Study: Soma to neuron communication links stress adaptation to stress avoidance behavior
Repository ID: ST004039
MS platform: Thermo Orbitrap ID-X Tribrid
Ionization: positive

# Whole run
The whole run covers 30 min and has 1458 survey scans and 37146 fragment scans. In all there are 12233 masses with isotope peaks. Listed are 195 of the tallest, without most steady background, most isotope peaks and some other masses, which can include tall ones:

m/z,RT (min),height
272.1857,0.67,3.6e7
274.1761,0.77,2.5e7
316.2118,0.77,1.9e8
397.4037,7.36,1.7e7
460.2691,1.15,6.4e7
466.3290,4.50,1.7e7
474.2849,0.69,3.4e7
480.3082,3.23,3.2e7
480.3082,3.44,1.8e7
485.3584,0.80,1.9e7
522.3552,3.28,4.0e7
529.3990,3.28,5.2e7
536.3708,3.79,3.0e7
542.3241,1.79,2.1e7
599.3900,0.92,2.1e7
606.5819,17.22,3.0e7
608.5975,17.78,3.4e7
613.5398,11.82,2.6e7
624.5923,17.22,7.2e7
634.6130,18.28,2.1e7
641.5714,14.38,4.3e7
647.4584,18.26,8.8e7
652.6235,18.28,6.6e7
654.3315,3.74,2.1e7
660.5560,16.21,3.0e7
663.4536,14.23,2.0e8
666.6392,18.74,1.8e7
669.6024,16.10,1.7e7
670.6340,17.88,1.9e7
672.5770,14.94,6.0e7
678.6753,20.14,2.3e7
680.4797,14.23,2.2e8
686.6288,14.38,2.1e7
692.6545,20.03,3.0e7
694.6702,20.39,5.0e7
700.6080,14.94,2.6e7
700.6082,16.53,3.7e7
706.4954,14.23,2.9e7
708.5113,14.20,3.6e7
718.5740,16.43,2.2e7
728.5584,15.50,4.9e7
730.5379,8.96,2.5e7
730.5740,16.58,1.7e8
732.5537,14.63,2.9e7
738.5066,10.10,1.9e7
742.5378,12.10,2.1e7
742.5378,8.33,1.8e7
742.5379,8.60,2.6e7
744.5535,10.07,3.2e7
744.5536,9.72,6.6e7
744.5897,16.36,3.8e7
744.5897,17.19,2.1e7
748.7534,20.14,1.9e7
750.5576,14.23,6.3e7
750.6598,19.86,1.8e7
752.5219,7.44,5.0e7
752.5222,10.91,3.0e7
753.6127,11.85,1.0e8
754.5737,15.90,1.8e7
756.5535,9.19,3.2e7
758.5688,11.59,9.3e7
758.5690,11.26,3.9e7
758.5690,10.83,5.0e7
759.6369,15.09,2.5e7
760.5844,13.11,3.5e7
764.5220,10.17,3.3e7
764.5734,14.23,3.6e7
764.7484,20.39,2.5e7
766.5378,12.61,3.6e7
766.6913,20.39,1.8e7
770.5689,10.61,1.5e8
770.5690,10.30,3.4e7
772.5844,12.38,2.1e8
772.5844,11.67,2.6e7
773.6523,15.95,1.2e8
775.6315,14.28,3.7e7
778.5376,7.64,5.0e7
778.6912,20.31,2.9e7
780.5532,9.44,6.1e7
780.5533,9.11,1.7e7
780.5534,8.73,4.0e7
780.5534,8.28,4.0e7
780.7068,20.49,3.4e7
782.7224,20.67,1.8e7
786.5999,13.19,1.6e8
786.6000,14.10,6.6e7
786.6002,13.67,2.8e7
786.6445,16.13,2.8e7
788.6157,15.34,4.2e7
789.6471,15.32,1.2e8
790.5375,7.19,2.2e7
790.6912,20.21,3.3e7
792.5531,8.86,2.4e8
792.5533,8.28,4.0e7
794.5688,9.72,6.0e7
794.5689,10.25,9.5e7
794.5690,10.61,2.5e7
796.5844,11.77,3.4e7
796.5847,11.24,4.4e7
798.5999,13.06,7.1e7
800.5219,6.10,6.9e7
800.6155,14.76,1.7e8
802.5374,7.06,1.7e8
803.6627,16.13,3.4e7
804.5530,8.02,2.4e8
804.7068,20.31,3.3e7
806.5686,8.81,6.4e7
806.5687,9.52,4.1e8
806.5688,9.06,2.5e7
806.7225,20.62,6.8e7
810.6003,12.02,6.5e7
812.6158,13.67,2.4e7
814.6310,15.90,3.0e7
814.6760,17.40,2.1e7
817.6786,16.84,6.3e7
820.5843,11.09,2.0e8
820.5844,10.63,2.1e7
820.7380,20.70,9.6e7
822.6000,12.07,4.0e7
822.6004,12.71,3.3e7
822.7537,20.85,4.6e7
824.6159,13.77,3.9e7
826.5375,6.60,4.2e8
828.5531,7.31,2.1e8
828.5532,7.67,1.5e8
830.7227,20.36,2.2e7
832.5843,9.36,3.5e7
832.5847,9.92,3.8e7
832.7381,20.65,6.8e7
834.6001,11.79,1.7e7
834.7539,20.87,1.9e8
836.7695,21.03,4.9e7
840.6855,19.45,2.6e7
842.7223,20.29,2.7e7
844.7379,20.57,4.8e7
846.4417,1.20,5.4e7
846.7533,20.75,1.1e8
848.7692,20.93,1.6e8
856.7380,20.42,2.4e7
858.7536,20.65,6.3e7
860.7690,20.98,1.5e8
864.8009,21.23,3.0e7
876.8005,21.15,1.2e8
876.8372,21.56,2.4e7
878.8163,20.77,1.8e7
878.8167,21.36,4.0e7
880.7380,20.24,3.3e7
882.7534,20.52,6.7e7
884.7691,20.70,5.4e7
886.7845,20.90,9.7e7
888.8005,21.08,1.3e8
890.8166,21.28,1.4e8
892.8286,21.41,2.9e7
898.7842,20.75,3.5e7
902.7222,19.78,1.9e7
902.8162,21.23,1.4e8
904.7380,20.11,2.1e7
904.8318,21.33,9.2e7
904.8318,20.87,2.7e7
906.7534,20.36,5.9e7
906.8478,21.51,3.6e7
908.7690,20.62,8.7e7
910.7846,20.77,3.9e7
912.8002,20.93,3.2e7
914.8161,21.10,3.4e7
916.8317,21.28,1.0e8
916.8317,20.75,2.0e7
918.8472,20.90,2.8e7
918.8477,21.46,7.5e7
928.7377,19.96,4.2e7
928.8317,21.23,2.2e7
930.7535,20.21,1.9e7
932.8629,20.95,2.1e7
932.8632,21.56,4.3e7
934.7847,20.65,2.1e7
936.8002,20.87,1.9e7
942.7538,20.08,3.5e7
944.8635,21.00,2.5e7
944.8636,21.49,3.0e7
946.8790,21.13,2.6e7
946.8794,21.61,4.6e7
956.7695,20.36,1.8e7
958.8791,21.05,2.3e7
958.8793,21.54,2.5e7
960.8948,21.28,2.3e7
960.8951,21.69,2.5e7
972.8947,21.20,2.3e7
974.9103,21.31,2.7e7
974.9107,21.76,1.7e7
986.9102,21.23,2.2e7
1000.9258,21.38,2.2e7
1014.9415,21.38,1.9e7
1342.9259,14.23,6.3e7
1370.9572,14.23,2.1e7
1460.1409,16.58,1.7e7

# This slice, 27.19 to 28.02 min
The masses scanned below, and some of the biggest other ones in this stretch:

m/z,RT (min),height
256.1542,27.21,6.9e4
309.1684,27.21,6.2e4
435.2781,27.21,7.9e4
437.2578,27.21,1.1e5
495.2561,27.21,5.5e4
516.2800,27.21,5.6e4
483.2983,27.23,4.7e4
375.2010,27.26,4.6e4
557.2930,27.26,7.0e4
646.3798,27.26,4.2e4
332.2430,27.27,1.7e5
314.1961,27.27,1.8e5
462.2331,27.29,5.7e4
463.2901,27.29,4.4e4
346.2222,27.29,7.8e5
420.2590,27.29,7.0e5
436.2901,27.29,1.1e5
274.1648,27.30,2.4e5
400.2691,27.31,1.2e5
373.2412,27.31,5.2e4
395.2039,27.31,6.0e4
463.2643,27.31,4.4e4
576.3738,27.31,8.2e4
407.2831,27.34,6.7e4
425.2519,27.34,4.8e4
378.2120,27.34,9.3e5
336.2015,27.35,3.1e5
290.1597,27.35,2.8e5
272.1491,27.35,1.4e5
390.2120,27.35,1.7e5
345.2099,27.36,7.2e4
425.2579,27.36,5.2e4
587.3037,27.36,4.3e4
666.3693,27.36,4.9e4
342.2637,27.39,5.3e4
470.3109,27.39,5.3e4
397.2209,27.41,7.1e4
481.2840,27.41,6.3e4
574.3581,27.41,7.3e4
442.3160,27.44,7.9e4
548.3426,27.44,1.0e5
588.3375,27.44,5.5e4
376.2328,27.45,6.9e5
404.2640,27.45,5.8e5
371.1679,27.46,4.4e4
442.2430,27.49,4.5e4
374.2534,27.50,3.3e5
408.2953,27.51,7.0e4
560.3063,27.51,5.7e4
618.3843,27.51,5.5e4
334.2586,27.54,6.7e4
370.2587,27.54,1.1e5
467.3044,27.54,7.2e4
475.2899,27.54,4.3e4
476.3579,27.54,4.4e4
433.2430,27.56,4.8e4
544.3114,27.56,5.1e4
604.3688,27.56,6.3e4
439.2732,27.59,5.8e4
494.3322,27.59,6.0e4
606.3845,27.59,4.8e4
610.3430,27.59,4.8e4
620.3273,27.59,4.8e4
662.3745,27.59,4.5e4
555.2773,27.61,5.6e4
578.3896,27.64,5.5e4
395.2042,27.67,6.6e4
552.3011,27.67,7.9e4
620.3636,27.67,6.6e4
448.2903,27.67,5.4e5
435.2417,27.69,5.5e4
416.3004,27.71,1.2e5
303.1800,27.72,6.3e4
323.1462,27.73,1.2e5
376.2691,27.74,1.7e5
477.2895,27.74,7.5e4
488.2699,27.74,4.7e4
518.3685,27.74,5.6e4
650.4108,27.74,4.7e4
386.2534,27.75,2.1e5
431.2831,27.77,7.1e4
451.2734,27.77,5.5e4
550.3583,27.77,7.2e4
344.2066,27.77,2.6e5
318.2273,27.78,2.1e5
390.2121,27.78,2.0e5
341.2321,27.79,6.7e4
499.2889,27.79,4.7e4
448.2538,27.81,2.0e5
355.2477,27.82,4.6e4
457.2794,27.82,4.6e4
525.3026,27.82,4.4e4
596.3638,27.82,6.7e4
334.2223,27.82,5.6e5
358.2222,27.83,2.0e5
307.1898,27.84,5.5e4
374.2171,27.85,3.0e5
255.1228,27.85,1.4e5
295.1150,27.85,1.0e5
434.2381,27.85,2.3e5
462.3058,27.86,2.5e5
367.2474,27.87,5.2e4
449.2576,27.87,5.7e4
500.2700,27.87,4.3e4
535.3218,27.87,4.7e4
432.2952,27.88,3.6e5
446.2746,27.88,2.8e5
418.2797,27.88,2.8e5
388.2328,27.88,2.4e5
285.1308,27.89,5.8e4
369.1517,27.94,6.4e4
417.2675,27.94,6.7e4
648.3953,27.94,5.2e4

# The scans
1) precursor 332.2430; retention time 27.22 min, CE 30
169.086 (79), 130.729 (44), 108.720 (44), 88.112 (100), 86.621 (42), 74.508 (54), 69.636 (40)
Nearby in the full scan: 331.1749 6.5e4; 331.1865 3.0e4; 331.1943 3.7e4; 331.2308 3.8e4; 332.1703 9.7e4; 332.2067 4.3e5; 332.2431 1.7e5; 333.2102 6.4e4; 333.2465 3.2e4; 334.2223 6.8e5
Tentative composition C17H34NO5+. This scan alone may not settle the call. Much of the strong signal is not assigned to this ion. The spectrum may be mixed.

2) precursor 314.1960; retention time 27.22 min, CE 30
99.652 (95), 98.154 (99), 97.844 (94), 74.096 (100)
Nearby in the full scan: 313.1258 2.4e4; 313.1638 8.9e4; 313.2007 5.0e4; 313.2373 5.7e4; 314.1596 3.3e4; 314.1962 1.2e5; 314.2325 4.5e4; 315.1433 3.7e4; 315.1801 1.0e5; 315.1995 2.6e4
Tentative composition C16H28NO5+. This scan alone may not settle the call. Much of the strong signal is not assigned to this ion.

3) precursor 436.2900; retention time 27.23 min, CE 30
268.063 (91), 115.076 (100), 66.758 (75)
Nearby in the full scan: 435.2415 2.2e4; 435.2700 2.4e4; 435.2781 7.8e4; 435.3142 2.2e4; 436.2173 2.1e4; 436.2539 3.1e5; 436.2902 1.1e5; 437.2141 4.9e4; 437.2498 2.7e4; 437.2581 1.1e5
Tentative composition C21H42NO8+. Another ion of the same compound would help confirm this. Much of the strong signal is not assigned to this ion. The spectrum may be mixed.

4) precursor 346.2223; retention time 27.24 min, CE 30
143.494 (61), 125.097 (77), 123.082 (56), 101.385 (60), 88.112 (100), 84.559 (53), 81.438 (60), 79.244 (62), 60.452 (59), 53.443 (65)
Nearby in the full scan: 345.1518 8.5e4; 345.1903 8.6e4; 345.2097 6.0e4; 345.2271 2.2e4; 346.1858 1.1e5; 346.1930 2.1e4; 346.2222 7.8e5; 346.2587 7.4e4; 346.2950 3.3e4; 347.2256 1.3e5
Tentative composition C17H32NO6+. This scan alone may not settle the call. Much of the strong signal is not assigned to this ion.

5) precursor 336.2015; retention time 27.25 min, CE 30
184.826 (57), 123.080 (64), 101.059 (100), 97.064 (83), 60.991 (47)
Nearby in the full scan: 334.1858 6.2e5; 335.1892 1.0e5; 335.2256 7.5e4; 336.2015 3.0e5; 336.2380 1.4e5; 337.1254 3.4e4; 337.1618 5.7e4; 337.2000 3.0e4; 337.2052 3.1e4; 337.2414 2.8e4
Tentative composition C15H30NO7+.
Annotated peaks: m/z 123.080 C8H11O+; m/z 101.059 C5H9O2+; m/z 97.064 C6H9O+; m/z 60.991 CHO3+

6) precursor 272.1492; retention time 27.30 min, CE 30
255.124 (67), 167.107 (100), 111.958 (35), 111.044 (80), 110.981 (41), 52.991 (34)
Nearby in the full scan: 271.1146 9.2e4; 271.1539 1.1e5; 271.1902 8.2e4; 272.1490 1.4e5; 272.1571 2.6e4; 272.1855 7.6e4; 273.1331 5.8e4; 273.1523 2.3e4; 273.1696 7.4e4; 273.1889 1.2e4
Tentative composition C13H22NO5+. This scan alone may not settle the call.

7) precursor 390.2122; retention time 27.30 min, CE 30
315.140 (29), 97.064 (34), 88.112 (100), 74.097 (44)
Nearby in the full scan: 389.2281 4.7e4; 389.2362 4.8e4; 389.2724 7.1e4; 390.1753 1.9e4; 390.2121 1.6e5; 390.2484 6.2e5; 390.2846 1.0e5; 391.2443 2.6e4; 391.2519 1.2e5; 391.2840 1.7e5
Tentative composition C18H32NO8+. This scan alone may not settle the call. The spectrum may be mixed.
Annotated peaks: m/z 97.064 C6H9O+; m/z 88.112 C5H14N+; m/z 74.097 C4H12N+

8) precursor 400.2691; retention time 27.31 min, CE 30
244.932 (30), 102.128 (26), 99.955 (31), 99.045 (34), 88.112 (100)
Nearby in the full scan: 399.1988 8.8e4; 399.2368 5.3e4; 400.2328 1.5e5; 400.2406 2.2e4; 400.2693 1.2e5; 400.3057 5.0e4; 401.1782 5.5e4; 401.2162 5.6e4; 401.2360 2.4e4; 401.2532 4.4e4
Tentative composition C21H38NO6+. This scan alone may not settle the call. The spectrum may be mixed.
Annotated peaks: m/z 102.128 C6H16N+; m/z 99.045 C5H7O2+; m/z 88.112 C5H14N+

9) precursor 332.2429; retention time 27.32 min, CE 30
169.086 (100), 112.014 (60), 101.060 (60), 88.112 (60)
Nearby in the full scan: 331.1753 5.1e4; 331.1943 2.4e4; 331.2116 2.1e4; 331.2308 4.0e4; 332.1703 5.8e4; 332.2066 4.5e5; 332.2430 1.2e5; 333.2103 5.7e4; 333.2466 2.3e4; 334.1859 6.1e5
Tentative composition C17H34NO5+. This scan alone may not settle the call. The spectrum may be mixed.
Annotated peaks: m/z 169.086 C9H13O3+; m/z 101.060 C5H9O2+; m/z 88.112 C5H14N+

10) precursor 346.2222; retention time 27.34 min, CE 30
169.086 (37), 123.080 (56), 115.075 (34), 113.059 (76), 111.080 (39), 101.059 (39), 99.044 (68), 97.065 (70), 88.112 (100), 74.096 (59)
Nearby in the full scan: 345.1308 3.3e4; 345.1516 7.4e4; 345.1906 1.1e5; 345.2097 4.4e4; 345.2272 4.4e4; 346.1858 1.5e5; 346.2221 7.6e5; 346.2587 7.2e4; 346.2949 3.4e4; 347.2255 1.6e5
Tentative composition C17H32NO6+. This scan alone may not settle the call.
Annotated peaks: m/z 169.086 C9H13O3+; m/z 123.080 C8H11O+; m/z 115.075 C6H11O2+; m/z 113.059 C6H9O2+; m/z 111.080 C7H11O+; m/z 101.059 C5H9O2+; m/z 99.044 C5H7O2+; m/z 97.065 C6H9O+; m/z 88.112 C5H14N+; m/z 74.096 C4H12N+

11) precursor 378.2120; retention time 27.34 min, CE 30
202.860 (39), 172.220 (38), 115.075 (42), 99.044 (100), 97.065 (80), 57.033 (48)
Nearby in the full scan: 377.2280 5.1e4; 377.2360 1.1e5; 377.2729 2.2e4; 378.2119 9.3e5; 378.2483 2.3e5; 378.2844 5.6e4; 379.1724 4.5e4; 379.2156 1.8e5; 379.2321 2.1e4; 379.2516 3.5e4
Ion C17H32NO8+, likely [M+NH4]+ of C17H28O8; structure open. This scan alone may not settle the call.
Annotated peaks: m/z 115.075 C6H11O2+; m/z 99.044 C5H7O2+; m/z 97.065 C6H9O+; m/z 57.033 C3H5O+
Structure candidates for C17H28O8 [M+NH4]+, most likely first: C(OCC(COCC1CO1)(COCC1CO1)COCC1CO1)C1CO1, p=0.34; CCC(=O)OCC(COC(=O)CC)(COC(=O)CC)COC(=O)CC, p=0.05; none of these, p=0.61

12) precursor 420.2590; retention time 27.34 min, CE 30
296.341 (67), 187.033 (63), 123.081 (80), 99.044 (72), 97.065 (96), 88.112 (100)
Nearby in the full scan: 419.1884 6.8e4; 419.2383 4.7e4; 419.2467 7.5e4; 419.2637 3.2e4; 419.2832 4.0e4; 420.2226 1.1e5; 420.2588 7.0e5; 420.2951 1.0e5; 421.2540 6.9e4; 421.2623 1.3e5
Tentative composition C20H38NO8+. This scan alone may not settle the call.
Annotated peaks: m/z 123.081 C8H11O+; m/z 99.044 C5H7O2+; m/z 97.065 C6H9O+

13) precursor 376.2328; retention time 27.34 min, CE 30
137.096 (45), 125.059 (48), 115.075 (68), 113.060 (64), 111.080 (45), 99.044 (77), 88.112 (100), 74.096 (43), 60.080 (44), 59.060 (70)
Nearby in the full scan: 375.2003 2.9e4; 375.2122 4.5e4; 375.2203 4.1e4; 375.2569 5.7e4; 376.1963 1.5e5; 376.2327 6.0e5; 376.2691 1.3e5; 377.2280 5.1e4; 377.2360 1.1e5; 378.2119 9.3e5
Tentative composition C18H34NO7+. This scan alone may not settle the call.
Annotated peaks: m/z 137.096 C9H13O+; m/z 125.059 C7H9O2+; m/z 115.075 C6H11O2+; m/z 113.060 C6H9O2+; m/z 111.080 C7H11O+; m/z 99.044 C5H7O2+; m/z 88.112 C5H14N+; m/z 74.096 C4H12N+; m/z 60.080 C3H10N+

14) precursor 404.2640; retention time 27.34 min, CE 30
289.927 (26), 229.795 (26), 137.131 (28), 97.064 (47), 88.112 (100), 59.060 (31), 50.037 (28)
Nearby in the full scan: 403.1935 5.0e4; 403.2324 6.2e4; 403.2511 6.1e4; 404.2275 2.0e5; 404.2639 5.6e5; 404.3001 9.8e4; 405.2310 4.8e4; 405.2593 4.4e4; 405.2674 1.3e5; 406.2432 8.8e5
Tentative composition C20H38NO7+. This scan alone may not settle the call.
Annotated peaks: m/z 137.131 C10H17+; m/z 97.064 C6H9O+; m/z 88.112 C5H14N+

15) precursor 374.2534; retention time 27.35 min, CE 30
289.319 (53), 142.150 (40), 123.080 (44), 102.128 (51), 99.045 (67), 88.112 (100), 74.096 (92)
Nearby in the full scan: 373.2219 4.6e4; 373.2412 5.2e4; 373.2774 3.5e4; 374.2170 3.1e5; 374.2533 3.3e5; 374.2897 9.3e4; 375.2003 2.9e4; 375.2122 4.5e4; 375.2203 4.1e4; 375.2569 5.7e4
Tentative composition C19H36NO6+. The spectrum may be mixed.
Annotated peaks: m/z 123.080 C8H11O+; m/z 102.128 C6H16N+; m/z 99.045 C5H7O2+; m/z 88.112 C5H14N+; m/z 74.096 C4H12N+

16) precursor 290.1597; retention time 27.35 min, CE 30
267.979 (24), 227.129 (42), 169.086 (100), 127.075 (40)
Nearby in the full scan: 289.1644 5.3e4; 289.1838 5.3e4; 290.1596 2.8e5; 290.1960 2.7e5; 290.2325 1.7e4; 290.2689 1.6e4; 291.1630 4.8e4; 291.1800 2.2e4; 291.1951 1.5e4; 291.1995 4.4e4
Tentative composition C13H24NO6+. The spectrum may be mixed.
Annotated peaks: m/z 169.086 C9H13O3+; m/z 127.075 C7H11O2+
Structure candidates for C13H23NO6 [M+H]+, most likely first: diethyl 2-[(2S)-4-methyl-1-nitropentan-2-yl]propanedioate, CCOC(=O)C(C(=O)OCC)C(CC(C)C)C[N+](=O)[O-], p=0.26; none of these, p=0.74

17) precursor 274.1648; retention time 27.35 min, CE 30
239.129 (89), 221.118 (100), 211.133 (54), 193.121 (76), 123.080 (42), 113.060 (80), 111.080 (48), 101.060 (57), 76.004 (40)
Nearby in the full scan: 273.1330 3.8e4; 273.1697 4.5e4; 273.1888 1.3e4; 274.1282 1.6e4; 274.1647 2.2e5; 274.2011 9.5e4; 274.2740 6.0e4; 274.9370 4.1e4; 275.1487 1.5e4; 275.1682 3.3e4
Composition C13H24NO5+; not identified further. The spectrum may be mixed.
Annotated peaks: m/z 211.133 C12H19O3+ (loss of CH5NO2); m/z 193.121 C12H17O2+; m/z 123.080 C8H11O+; m/z 113.060 C6H9O2+; m/z 111.080 C7H11O+; m/z 101.060 C5H9O2+

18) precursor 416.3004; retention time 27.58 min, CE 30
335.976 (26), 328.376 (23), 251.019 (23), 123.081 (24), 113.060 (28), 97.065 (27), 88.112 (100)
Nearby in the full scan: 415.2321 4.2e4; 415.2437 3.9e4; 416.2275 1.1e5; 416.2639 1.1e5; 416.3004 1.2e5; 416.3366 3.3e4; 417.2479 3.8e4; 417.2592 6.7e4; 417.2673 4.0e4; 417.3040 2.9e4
Tentative composition C22H42NO6+. The spectrum may be mixed.
Annotated peaks: m/z 123.081 C8H11O+; m/z 113.060 C6H9O2+; m/z 97.065 C6H9O+; m/z 88.112 C5H14N+

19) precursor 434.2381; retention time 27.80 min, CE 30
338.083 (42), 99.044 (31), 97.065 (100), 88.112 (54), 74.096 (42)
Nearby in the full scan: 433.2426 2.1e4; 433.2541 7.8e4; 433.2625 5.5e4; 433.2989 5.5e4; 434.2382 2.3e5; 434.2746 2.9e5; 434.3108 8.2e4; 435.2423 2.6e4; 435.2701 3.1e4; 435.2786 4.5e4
Tentative composition C20H36NO9+. This scan alone may not settle the call. The spectrum may be mixed.
Annotated peaks: m/z 99.044 C5H7O2+; m/z 97.065 C6H9O+; m/z 88.112 C5H14N+; m/z 74.096 C4H12N+

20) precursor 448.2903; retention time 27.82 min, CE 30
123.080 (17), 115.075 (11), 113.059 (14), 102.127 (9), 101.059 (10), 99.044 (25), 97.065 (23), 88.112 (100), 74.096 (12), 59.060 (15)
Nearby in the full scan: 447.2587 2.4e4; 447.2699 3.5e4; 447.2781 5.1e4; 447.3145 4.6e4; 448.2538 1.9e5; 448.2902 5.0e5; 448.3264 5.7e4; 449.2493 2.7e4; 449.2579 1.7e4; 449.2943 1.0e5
Composition C22H42NO8+; not identified further.
Annotated peaks: m/z 123.080 C8H11O+; m/z 115.075 C6H11O2+; m/z 113.059 C6H9O2+; m/z 101.059 C5H9O2+; m/z 99.044 C5H7O2+; m/z 97.065 C6H9O+

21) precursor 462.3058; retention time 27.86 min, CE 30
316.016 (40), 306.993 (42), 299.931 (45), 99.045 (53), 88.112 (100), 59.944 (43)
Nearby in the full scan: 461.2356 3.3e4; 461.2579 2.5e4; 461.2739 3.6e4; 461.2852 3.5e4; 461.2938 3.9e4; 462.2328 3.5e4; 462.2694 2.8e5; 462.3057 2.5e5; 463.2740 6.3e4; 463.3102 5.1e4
Tentative composition C23H44NO8+. Another ion of the same compound would help confirm this. Much of the strong signal is not assigned to this ion. The spectrum may be mixed.

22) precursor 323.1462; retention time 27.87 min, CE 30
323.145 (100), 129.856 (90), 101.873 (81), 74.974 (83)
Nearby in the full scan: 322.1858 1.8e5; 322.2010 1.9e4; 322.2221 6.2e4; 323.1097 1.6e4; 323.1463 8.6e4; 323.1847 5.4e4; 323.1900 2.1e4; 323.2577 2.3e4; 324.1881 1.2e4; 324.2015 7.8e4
Tentative composition C15H24NaO6+. This scan alone may not settle the call. Much of the strong signal is not assigned to this ion. The spectrum may be mixed.

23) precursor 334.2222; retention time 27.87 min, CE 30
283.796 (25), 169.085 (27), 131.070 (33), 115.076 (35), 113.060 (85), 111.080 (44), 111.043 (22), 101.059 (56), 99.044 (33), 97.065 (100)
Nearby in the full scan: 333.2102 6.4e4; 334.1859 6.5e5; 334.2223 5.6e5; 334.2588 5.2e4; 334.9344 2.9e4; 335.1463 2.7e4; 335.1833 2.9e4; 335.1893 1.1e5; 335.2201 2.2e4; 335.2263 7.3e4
Ion C16H32NO6+, likely [M+NH4]+ of C16H28O6; structure open. The spectrum may be mixed.
Annotated peaks: m/z 169.085 C9H13O3+; m/z 131.070 C6H11O3+; m/z 113.060 C6H9O2+; m/z 111.080 C7H11O+; m/z 111.043 C6H7O2+; m/z 101.059 C5H9O2+; m/z 99.044 C5H7O2+; m/z 97.065 C6H9O+

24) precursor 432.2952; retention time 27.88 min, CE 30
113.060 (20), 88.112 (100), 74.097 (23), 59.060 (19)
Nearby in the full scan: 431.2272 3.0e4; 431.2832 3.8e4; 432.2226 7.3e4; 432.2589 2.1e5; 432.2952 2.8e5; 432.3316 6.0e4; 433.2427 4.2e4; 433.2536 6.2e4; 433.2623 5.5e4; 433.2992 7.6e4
Tentative composition C22H42NO7+. This scan alone may not settle the call. The spectrum may be mixed.
Annotated peaks: m/z 113.060 C6H9O2+; m/z 88.112 C5H14N+; m/z 74.097 C4H12N+

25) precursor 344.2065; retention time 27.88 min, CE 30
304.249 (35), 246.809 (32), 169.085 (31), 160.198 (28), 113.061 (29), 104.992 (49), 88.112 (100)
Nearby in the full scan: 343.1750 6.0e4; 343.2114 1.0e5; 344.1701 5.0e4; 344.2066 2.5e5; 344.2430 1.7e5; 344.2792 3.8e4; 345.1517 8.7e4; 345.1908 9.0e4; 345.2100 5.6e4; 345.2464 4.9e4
Tentative composition C17H30NO6+. This scan alone may not settle the call. The spectrum may be mixed.

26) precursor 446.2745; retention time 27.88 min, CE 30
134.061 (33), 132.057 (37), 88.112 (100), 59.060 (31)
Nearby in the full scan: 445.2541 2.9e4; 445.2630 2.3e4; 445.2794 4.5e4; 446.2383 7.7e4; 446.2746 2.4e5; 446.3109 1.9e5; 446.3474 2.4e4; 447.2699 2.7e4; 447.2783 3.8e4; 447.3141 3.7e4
Tentative composition C22H40NO8+. Another ion of the same compound would help confirm this. The spectrum may be mixed.
Annotated peaks: m/z 132.057 C9H8O+•; m/z 88.112 C5H14N+

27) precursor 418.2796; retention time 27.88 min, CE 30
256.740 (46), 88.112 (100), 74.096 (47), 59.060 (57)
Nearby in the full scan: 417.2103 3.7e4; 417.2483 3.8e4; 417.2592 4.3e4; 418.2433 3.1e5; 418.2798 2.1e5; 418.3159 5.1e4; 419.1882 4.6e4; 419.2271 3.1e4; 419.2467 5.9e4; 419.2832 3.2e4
Tentative composition C21H40NO7+. This scan alone may not settle the call. The spectrum may be mixed.
Annotated peaks: m/z 88.112 C5H14N+; m/z 74.096 C4H12N+

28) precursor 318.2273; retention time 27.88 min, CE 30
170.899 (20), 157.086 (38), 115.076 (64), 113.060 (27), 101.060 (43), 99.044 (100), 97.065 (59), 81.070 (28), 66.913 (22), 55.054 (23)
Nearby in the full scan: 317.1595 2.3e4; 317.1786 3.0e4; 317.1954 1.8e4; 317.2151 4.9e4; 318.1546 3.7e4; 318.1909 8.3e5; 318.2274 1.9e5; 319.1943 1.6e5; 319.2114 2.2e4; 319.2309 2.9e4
Tentative composition C16H32NO5+. The spectrum may be mixed.
Annotated peaks: m/z 157.086 C8H13O3+; m/z 115.076 C6H11O2+; m/z 113.060 C6H9O2+; m/z 101.060 C5H9O2+; m/z 99.044 C5H7O2+; m/z 97.065 C6H9O+; m/z 81.070 C6H9+; m/z 55.054 C4H7+

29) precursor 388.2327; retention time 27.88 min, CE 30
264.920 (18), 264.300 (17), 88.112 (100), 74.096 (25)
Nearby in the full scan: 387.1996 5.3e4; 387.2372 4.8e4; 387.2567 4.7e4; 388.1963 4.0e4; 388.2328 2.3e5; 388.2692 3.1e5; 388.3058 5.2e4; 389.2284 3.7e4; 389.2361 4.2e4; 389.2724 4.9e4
Tentative composition C19H34NO7+. This scan alone may not settle the call. The spectrum may be mixed.
Annotated peaks: m/z 88.112 C5H14N+; m/z 74.096 C4H12N+

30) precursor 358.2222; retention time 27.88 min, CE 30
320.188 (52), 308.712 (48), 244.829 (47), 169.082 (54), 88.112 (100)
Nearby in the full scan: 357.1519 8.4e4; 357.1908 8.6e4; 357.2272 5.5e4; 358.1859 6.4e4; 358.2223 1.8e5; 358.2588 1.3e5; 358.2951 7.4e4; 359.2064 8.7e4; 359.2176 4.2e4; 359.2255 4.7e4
Tentative composition C18H32NO6+. This scan alone may not settle the call. The spectrum may be mixed.

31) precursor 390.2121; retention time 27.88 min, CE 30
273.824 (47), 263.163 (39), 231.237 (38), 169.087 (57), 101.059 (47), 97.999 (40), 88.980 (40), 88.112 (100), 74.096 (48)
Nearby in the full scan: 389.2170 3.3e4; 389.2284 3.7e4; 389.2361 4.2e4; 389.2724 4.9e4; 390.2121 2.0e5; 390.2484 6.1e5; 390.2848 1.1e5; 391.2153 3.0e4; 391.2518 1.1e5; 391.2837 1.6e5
Tentative composition C18H32NO8+. This scan alone may not settle the call. The spectrum may be mixed.
Annotated peaks: m/z 263.163 C16H23O3+; m/z 101.059 C5H9O2+; m/z 97.999 C4H2O3+•

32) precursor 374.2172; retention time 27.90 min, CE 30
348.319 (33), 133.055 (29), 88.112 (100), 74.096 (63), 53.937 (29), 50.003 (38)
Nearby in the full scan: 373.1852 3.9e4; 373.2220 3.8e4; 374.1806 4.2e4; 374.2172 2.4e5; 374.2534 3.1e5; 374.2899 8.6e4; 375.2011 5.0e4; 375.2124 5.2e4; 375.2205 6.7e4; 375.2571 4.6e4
Tentative composition C18H32NO7+. This scan alone may not settle the call. The spectrum may be mixed.
Annotated peaks: m/z 88.112 C5H14N+; m/z 74.096 C4H12N+; m/z 50.003 C3N+

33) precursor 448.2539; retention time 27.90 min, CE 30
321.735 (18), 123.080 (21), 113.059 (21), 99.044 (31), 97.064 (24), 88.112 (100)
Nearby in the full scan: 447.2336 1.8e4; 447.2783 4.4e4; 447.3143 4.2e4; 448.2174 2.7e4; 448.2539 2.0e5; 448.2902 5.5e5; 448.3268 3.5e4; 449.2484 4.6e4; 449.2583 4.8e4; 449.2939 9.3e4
Tentative composition C21H38NO9+. The spectrum may be mixed.
Annotated peaks: m/z 123.080 C8H11O+; m/z 113.059 C6H9O2+; m/z 99.044 C5H7O2+; m/z 97.064 C6H9O+; m/z 88.112 C5H14N+

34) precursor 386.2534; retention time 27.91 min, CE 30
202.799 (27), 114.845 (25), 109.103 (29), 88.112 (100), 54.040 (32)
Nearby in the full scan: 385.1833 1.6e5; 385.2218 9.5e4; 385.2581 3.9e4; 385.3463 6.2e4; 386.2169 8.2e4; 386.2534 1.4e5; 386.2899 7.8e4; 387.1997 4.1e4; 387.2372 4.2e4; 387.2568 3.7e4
Tentative composition C20H36NO6+. This scan alone may not settle the call. The spectrum may be mixed.

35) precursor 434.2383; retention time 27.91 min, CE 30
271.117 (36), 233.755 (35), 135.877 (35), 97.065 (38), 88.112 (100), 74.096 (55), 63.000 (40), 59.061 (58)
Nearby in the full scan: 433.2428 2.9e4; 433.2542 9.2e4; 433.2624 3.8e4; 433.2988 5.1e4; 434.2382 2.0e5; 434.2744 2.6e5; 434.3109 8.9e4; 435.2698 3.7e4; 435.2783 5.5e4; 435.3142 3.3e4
Tentative composition C20H36NO9+. This scan alone may not settle the call. The spectrum may be mixed.
Annotated peaks: m/z 271.117 C13H19O6+; m/z 97.065 C6H9O+; m/z 88.112 C5H14N+; m/z 74.096 C4H12N+

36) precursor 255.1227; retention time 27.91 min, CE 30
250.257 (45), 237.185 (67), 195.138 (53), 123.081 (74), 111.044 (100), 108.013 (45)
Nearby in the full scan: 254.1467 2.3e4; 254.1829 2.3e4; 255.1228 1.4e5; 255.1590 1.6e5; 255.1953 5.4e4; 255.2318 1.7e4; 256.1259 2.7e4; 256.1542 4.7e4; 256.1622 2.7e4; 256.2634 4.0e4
Tentative composition C13H19O5+. This scan alone may not settle the call. The spectrum may be mixed.
Annotated peaks: m/z 123.081 C8H11O+; m/z 111.044 C6H7O2+

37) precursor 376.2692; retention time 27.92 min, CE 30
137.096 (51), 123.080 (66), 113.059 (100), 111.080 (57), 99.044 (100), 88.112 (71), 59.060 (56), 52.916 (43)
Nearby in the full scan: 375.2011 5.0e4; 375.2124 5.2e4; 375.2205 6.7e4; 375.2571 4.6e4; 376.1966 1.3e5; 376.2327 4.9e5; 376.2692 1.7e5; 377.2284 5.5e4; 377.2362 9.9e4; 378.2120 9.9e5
Composition C19H38NO6+; not identified further. This scan alone may not settle the call. The spectrum may be mixed.
Annotated peaks: m/z 137.096 C9H13O+; m/z 123.080 C8H11O+; m/z 113.059 C6H9O2+; m/z 111.080 C7H11O+; m/z 99.044 C5H7O2+; m/z 88.112 C5H14N+

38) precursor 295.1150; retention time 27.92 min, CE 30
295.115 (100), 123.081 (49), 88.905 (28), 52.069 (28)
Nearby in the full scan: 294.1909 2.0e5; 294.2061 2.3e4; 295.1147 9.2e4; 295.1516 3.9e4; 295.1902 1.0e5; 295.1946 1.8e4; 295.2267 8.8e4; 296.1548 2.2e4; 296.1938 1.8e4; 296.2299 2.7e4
Tentative composition C13H20NaO6+. Another ion of the same compound would help confirm this. The spectrum may be mixed.

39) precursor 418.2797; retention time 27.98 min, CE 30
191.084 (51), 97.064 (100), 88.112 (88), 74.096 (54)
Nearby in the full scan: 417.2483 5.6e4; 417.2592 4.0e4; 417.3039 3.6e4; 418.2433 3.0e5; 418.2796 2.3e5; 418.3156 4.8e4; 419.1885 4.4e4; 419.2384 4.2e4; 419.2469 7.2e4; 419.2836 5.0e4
Composition C21H40NO7+; not identified further.
Annotated peaks: m/z 191.084 C15H11+; m/z 97.064 C6H9O+; m/z 88.112 C5H14N+; m/z 74.096 C4H12N+

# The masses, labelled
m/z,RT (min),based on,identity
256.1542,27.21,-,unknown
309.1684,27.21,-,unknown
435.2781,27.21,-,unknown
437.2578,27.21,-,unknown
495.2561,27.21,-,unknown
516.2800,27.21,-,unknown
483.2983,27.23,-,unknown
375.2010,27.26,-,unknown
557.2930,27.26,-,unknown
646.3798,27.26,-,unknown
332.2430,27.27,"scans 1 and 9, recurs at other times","tentatively C17H34NO5+ (the spectrum may be mixed) (perhaps background, or a peak's tail)"
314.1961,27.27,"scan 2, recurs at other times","tentatively C16H28NO5+ (the spectrum may be mixed) (perhaps background, or a peak's tail)"
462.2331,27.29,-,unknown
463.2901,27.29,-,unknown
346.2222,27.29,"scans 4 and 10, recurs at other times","tentatively C17H32NO6+ (the spectrum may be mixed) (perhaps background, or a peak's tail)"
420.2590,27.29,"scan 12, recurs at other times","tentatively C20H38NO8+ (perhaps background, or a peak's tail)"
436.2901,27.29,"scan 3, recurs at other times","tentatively C21H42NO8+ (the spectrum may be mixed) (perhaps background, or a peak's tail)"
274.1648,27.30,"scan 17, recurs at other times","C13H24NO5+ (the spectrum may be mixed) (perhaps background, or a peak's tail)"
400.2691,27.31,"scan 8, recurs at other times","tentatively C21H38NO6+ (the spectrum may be mixed) (perhaps background, or a peak's tail)"
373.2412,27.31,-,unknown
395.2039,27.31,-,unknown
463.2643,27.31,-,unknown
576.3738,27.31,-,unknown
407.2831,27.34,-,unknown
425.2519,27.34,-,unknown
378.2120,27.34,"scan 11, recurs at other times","probably C17H28O8 [M+NH4]+ (perhaps background, or a peak's tail)"
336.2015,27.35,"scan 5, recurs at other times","tentatively C15H30NO7+ (perhaps background, or a peak's tail)"
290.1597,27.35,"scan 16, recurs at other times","tentatively C13H24NO6+ (the spectrum may be mixed) (perhaps background, or a peak's tail)"
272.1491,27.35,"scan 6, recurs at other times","tentatively C13H22NO5+ (perhaps background, or a peak's tail)"
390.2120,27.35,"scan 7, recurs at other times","tentatively C18H32NO8+ (the spectrum may be mixed) (perhaps background, or a peak's tail)"
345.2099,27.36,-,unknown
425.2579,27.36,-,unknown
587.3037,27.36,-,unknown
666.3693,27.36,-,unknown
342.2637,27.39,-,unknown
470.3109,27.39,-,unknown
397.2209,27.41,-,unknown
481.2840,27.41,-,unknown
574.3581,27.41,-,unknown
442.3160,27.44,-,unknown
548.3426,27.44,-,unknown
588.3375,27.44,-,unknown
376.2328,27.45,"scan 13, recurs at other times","tentatively C18H34NO7+ (perhaps background, or a peak's tail)"
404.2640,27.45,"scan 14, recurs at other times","tentatively C20H38NO7+ (perhaps background, or a peak's tail)"
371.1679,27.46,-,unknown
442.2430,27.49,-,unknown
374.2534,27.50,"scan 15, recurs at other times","tentatively C19H36NO6+ (the spectrum may be mixed) (perhaps background, or a peak's tail)"
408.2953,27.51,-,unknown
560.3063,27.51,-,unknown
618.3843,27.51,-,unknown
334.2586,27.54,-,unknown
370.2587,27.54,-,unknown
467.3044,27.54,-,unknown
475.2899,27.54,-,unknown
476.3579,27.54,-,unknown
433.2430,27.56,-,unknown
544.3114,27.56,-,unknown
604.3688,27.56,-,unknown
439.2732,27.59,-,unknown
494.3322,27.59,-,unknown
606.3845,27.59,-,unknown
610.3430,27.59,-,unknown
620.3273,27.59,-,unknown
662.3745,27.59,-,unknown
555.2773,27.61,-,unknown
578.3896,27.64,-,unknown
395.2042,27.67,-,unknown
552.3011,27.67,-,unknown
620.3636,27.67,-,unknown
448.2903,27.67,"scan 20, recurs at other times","C22H42NO8+ (perhaps background, or a peak's tail)"
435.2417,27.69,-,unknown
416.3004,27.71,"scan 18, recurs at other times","tentatively C22H42NO6+ (the spectrum may be mixed) (perhaps background, or a peak's tail)"
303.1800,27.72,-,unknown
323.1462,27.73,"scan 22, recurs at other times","tentatively C15H24NaO6+ (the spectrum may be mixed) (perhaps background, or a peak's tail)"
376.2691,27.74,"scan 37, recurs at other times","probably C19H38NO6+ (the spectrum may be mixed) (perhaps background, or a peak's tail)"
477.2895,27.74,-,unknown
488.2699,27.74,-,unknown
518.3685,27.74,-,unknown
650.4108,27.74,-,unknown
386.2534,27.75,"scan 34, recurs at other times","tentatively C20H36NO6+ (the spectrum may be mixed) (perhaps background, or a peak's tail)"
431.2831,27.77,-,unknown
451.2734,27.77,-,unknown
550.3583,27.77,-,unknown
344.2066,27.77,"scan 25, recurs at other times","tentatively C17H30NO6+ (the spectrum may be mixed) (perhaps background, or a peak's tail)"
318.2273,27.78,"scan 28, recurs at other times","tentatively C16H32NO5+ (the spectrum may be mixed) (perhaps background, or a peak's tail)"
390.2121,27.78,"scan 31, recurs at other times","tentatively C18H32NO8+ (the spectrum may be mixed) (perhaps background, or a peak's tail)"
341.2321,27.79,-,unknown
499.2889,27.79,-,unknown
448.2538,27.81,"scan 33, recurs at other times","tentatively C21H38NO9+ (the spectrum may be mixed) (perhaps background, or a peak's tail)"
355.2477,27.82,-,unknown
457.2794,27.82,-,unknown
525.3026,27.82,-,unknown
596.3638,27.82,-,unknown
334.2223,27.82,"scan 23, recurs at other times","probably C16H28O6 [M+NH4]+ (the spectrum may be mixed) (perhaps background, or a peak's tail)"
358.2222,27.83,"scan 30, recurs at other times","tentatively C18H32NO6+ (the spectrum may be mixed) (perhaps background, or a peak's tail)"
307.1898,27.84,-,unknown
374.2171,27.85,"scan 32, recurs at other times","tentatively C18H32NO7+ (the spectrum may be mixed) (perhaps background, or a peak's tail)"
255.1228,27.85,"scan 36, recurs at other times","tentatively C13H19O5+ (the spectrum may be mixed) (perhaps background, or a peak's tail)"
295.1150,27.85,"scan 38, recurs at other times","tentatively C13H20NaO6+ (the spectrum may be mixed) (perhaps background, or a peak's tail)"
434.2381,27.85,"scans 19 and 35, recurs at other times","tentatively C20H36NO9+ (the spectrum may be mixed) (perhaps background, or a peak's tail)"
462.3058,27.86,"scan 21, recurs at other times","tentatively C23H44NO8+ (the spectrum may be mixed) (perhaps background, or a peak's tail)"
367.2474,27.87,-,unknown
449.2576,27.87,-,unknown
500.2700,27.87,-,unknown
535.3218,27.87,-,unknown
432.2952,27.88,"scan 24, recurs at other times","tentatively C22H42NO7+ (the spectrum may be mixed) (perhaps background, or a peak's tail)"
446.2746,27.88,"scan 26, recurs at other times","tentatively C22H40NO8+ (the spectrum may be mixed) (perhaps background, or a peak's tail)"
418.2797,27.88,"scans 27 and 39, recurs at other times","tentatively C21H40NO7+ (the spectrum may be mixed) (perhaps background, or a peak's tail)"
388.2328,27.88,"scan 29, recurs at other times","tentatively C19H34NO7+ (the spectrum may be mixed) (perhaps background, or a peak's tail)"
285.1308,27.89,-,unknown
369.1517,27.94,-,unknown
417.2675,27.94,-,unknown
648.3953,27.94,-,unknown